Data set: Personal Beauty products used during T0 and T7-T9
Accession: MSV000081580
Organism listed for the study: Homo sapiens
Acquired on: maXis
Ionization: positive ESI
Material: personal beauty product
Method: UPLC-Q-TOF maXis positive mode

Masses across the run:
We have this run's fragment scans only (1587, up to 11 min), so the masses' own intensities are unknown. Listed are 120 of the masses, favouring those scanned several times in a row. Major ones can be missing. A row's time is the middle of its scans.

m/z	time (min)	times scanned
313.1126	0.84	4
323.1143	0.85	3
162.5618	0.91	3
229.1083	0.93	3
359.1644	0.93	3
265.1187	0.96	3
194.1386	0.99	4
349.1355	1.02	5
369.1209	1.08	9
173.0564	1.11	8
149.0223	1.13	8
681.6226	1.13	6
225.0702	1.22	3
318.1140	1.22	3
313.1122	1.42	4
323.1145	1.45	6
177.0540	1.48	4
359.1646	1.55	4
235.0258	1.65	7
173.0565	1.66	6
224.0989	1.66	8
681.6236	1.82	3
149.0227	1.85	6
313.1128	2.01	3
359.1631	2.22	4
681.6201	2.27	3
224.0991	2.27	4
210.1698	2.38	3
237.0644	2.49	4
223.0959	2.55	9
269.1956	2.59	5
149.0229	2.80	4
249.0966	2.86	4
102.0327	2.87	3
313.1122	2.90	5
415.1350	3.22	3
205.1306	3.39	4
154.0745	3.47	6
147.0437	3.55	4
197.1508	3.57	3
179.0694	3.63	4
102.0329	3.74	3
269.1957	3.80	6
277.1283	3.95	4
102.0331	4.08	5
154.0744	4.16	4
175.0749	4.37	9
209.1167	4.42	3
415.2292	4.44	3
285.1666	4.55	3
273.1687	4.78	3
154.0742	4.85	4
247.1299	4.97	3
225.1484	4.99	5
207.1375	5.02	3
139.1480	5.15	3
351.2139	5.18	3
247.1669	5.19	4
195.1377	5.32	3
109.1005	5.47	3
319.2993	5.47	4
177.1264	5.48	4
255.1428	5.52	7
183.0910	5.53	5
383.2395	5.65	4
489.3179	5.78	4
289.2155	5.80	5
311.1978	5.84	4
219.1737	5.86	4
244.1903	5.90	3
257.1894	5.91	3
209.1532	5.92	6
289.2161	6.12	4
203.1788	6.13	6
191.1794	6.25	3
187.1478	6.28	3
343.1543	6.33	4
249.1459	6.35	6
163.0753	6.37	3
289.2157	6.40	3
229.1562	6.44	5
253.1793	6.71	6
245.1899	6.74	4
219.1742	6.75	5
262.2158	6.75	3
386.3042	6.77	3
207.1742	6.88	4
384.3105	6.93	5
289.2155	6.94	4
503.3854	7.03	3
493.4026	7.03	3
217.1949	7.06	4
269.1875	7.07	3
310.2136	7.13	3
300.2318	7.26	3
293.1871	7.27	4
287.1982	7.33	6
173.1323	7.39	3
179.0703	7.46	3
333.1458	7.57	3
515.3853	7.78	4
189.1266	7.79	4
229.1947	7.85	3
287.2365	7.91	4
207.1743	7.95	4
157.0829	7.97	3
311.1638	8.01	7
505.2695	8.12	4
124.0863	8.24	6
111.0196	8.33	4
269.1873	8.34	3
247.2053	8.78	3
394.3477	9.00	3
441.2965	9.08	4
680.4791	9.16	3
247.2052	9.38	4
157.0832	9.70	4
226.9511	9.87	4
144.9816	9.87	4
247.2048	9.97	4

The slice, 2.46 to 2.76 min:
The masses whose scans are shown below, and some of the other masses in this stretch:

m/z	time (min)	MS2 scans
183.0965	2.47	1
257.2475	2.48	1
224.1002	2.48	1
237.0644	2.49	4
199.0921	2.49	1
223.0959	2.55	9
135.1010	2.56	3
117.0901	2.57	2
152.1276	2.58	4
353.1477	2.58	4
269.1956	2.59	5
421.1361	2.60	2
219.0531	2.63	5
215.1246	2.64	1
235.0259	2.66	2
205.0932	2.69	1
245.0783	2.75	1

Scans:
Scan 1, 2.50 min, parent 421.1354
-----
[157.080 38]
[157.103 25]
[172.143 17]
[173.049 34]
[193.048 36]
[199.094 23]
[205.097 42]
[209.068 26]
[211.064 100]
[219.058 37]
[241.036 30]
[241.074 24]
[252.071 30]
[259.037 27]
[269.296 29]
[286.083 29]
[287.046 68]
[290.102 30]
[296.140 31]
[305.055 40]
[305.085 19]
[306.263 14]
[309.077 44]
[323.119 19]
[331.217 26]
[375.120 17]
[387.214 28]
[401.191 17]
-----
Neutral losses: C6H12O6 to 241.074. Small ions: 172.143 C8H18N3O+.

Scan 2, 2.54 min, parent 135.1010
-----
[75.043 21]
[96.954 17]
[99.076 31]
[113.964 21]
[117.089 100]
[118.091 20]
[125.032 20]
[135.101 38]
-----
Composition C6H15O3+; not identified further. This scan alone may not settle the call.

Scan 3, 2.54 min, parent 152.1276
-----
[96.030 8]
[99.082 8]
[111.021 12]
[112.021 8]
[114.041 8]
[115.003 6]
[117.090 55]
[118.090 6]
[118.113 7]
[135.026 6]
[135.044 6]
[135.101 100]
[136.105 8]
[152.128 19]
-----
C6H18NO3+; most likely C6H14O3 as [M+NH4]+. No structure assigned. (p = 0.79).
Chance of each structure for C6H14O3 [M+NH4]+: 1,1'-oxydi-2-propanol, CC(O)COCC(C)O: 17%; poly(propylene glycol) macromolecule, CC(O)COC(C)CO: 12%; 3-(3-hydroxypropoxy)propan-1-ol, OCCCOCCCO: 7%; not listed: 64%
Peak assignments: 99.082 = C6H11O+ (loss of 2 H2O + NH3); 117.090 = C6H13O2+ (loss of H2O + NH3); 135.101 = C6H15O3+ (loss of NH3); 152.128 = C6H18NO3+ (precursor)

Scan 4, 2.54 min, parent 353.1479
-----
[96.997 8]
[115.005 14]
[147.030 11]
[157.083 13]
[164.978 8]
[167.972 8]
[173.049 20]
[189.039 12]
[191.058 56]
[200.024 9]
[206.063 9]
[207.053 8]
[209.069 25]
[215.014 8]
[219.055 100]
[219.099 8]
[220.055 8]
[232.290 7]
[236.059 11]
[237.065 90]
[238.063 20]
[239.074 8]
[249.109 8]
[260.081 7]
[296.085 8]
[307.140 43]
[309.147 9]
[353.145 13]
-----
Best ion formula, uncertain: C20H21N2O4+. (p = 0.71).
Peak assignments: 237.065 = C14H9N2O2+; 353.145 = C20H21N2O4+ (precursor)

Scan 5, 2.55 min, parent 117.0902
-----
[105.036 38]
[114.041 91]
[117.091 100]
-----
Best ion formula, uncertain: C6H13O2+. May be an in-source fragment.

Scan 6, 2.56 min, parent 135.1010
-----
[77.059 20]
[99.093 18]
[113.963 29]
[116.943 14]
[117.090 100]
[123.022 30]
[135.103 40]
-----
C6H15O3+; most likely C6H14O3 as [M+H]+. No structure assigned. (p = 0.94). Class: Organooxygen compounds.
Chance of each structure for C6H14O3 [M+H]+: 3-(3-hydroxypropoxy)propan-1-ol, OCCCOCCCO: 8%; poly(propylene glycol) macromolecule, CC(O)COC(C)CO: 4%; 2-(1-hydroxypropan-2-yloxy)propan-1-ol, CC(CO)OC(C)CO: 4%; not listed: 84%
Peak assignments: 77.059 = C3H9O2+ (loss of C3H6O); 117.090 = C6H13O2+ (loss of H2O); 135.103 = C6H15O3+ (precursor)

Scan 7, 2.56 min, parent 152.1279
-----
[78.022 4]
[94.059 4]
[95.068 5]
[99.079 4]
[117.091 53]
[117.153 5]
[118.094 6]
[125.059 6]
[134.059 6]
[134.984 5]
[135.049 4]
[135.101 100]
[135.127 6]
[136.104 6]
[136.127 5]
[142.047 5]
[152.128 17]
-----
C6H18NO3+; most likely C6H14O3 as [M+NH4]+. No structure assigned. This scan alone may not settle the call. (p = 0.91).
Chance of each structure for C6H14O3 [M+NH4]+: Trimethylolpropane, CCC(CO)(CO)CO: 22%; 1,1'-oxydi-2-propanol, CC(O)COCC(C)O: 5%; not listed: 73%
Peak assignments: 117.091 = C6H13O2+ (loss of H2O + NH3); 135.101 = C6H15O3+ (loss of NH3); 152.128 = C6H18NO3+ (precursor)

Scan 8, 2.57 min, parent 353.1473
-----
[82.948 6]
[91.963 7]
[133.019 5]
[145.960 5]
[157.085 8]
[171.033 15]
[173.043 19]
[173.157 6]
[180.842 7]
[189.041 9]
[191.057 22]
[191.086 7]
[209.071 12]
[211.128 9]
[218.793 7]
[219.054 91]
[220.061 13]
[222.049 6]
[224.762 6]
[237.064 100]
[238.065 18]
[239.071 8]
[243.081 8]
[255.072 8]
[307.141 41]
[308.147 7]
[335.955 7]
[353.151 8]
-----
Best ion formula, uncertain: C20H21N2O4+. (p = 0.71).
Peak assignments: 157.085 = C8H13O3+; 191.086 = C15H11+; 209.071 = C13H9N2O+; 220.061 = C11H10NO4+; 237.064 = C14H9N2O2+; 239.071 = C15H11O3+; 243.081 = C18H11O+; 307.141 = C19H19N2O2+ (loss of CH2O2); 353.151 = C20H21N2O4+ (precursor)

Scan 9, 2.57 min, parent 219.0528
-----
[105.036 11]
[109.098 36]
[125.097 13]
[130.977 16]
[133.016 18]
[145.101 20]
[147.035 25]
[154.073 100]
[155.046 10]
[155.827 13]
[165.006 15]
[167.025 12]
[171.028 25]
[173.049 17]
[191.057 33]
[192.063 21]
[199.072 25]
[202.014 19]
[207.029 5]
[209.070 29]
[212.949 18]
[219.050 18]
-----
Neutral losses: CO to 191.057.

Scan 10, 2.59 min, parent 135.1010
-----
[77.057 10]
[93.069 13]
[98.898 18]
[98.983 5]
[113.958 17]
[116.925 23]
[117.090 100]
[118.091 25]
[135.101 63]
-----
C6H15O3+; most likely C6H14O3 as [M+H]+. No structure assigned. This scan alone may not settle the call. (p = 0.91).
Chance of each structure for C6H14O3 [M+H]+: 3-(3-hydroxypropoxy)propan-1-ol, OCCCOCCCO: 7%; poly(propylene glycol) macromolecule, CC(O)COC(C)CO: 4%; 2-(1-hydroxypropan-2-yloxy)propan-1-ol, CC(CO)OC(C)CO: 4%; not listed: 85%
Peak assignments: 117.090 = C6H13O2+ (loss of H2O); 135.101 = C6H15O3+ (precursor)

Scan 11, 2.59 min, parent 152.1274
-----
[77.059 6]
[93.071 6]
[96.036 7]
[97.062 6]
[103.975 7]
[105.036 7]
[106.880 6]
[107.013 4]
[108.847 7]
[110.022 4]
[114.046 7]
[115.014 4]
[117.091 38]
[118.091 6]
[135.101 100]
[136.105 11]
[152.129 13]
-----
C6H18NO3+; most likely C6H14O3 as [M+NH4]+. No structure assigned. (p = 0.79).
Chance of each structure for C6H14O3 [M+NH4]+: 1,1'-oxydi-2-propanol, CC(O)COCC(C)O: 17%; poly(propylene glycol) macromolecule, CC(O)COC(C)CO: 12%; 3-(3-hydroxypropoxy)propan-1-ol, OCCCOCCCO: 7%; not listed: 64%
Peak assignments: 77.059 = C3H9O2+ (loss of C3H9NO); 117.091 = C6H13O2+ (loss of H2O + NH3); 135.101 = C6H15O3+ (loss of NH3); 152.129 = C6H18NO3+ (precursor)

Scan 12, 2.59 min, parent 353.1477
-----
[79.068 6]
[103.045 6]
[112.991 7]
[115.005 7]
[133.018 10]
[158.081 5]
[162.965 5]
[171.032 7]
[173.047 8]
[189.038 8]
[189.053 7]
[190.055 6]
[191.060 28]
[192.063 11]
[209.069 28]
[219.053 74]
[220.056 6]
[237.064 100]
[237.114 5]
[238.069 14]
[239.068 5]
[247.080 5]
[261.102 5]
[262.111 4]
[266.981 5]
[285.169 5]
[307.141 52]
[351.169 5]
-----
Best ion formula, uncertain: C20H21N2O4+. (p = 0.71).
Peak assignments: 158.081 = C7H12NO3+; 189.053 = C11H9O3+; 191.060 = C13H7N2+; 209.069 = C13H9N2O+; 237.064 = C14H9N2O2+; 239.068 = C15H11O3+; 261.102 = C17H13N2O+ (loss of C3H8O3)

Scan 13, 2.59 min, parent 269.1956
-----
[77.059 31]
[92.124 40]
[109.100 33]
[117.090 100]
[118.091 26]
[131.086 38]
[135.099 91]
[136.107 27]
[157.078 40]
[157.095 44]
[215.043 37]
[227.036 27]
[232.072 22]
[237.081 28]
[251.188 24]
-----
The ion at 135.099 would be the monomer if this is a proton-bound dimer. Small ions: 77.059 C3H9O2+.

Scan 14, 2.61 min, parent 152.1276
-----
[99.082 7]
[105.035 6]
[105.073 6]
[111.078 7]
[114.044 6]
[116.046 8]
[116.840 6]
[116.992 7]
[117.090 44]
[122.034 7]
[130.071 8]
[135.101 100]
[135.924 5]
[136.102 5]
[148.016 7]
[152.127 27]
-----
C6H18NO3+; most likely C6H14O3 as [M+NH4]+. No structure assigned. This scan alone may not settle the call. (p = 0.76).
Chance of each structure for C6H14O3 [M+NH4]+: 1,1'-oxydi-2-propanol, CC(O)COCC(C)O: 12%; poly(propylene glycol) macromolecule, CC(O)COC(C)CO: 9%; 3-(3-hydroxypropoxy)propan-1-ol, OCCCOCCCO: 5%; not listed: 74%
Peak assignments: 99.082 = C6H11O+ (loss of 2 H2O + NH3); 117.090 = C6H13O2+ (loss of H2O + NH3); 135.101 = C6H15O3+ (loss of NH3); 152.127 = C6H18NO3+ (precursor)

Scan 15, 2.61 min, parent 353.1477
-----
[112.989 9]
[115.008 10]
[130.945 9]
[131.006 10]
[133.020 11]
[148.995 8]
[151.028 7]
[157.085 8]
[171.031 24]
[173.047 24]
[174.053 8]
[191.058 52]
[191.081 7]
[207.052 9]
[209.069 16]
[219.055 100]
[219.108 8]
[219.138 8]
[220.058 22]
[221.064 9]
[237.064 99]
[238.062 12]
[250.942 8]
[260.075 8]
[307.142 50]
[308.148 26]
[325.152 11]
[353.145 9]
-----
Best ion formula, uncertain: C20H21N2O4+. (p = 0.71).
Peak assignments: 157.085 = C8H13O3+; 191.081 = C10H11N2O2+; 237.064 = C14H9N2O2+; 307.142 = C19H19N2O2+ (loss of CH2O2); 325.152 = C19H21N2O3+ (loss of CO)

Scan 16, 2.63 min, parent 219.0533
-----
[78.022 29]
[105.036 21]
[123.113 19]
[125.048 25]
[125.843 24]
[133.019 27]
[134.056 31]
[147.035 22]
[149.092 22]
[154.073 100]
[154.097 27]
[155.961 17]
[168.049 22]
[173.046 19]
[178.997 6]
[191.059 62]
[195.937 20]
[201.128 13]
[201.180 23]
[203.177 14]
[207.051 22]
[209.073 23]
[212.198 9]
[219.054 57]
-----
Best ion formula, uncertain: C14H7N2O+. May be an in-source fragment. Much of the strong signal is not assigned to this ion.

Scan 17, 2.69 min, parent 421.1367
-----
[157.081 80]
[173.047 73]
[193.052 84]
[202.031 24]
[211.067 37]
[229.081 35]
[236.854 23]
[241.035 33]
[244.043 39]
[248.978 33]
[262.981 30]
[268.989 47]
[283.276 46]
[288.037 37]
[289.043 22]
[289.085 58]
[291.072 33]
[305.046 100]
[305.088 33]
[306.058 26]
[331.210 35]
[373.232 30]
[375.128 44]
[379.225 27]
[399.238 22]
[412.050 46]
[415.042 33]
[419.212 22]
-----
Best ion formula, uncertain: C21H22N2NaO6+. Another ion of the same compound would help confirm this. (p = 0.62).
Peak assignments: 202.031 = C5H9NNaO6+; 305.088 = C16H14N2NaO3+; 375.128 = C20H20N2NaO4+ (loss of CH2O2)

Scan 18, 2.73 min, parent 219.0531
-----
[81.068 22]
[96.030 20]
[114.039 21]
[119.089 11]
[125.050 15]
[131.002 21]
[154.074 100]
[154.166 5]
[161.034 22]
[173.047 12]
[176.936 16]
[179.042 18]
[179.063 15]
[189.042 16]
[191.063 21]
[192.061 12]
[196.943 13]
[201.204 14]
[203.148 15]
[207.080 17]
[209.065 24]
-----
Neutral losses: CH2O to 189.042, CH2O2 to 173.047.

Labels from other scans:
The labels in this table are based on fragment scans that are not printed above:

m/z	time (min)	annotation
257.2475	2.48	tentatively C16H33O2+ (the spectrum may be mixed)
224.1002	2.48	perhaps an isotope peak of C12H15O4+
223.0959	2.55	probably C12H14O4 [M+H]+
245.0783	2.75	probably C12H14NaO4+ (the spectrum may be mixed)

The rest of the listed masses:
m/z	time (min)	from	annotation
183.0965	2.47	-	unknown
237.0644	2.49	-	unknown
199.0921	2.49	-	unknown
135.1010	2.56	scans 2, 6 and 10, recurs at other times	probably C6H14O3 [M+H]+ (perhaps background, or a peak's tail)
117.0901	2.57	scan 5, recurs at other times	tentatively C6H13O2+ (perhaps background, or a peak's tail)
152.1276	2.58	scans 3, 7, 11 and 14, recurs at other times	probably C6H14O3 [M+NH4]+ (perhaps background, or a peak's tail)
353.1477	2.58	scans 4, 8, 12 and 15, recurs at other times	tentatively C20H21N2O4+ (perhaps background, or a peak's tail)
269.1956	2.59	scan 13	unknown
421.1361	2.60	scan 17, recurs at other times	tentatively C21H22N2NaO6+ (perhaps background, or a peak's tail)
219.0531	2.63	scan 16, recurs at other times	tentatively C14H7N2O+ (the spectrum may be mixed) (perhaps background, or a peak's tail)
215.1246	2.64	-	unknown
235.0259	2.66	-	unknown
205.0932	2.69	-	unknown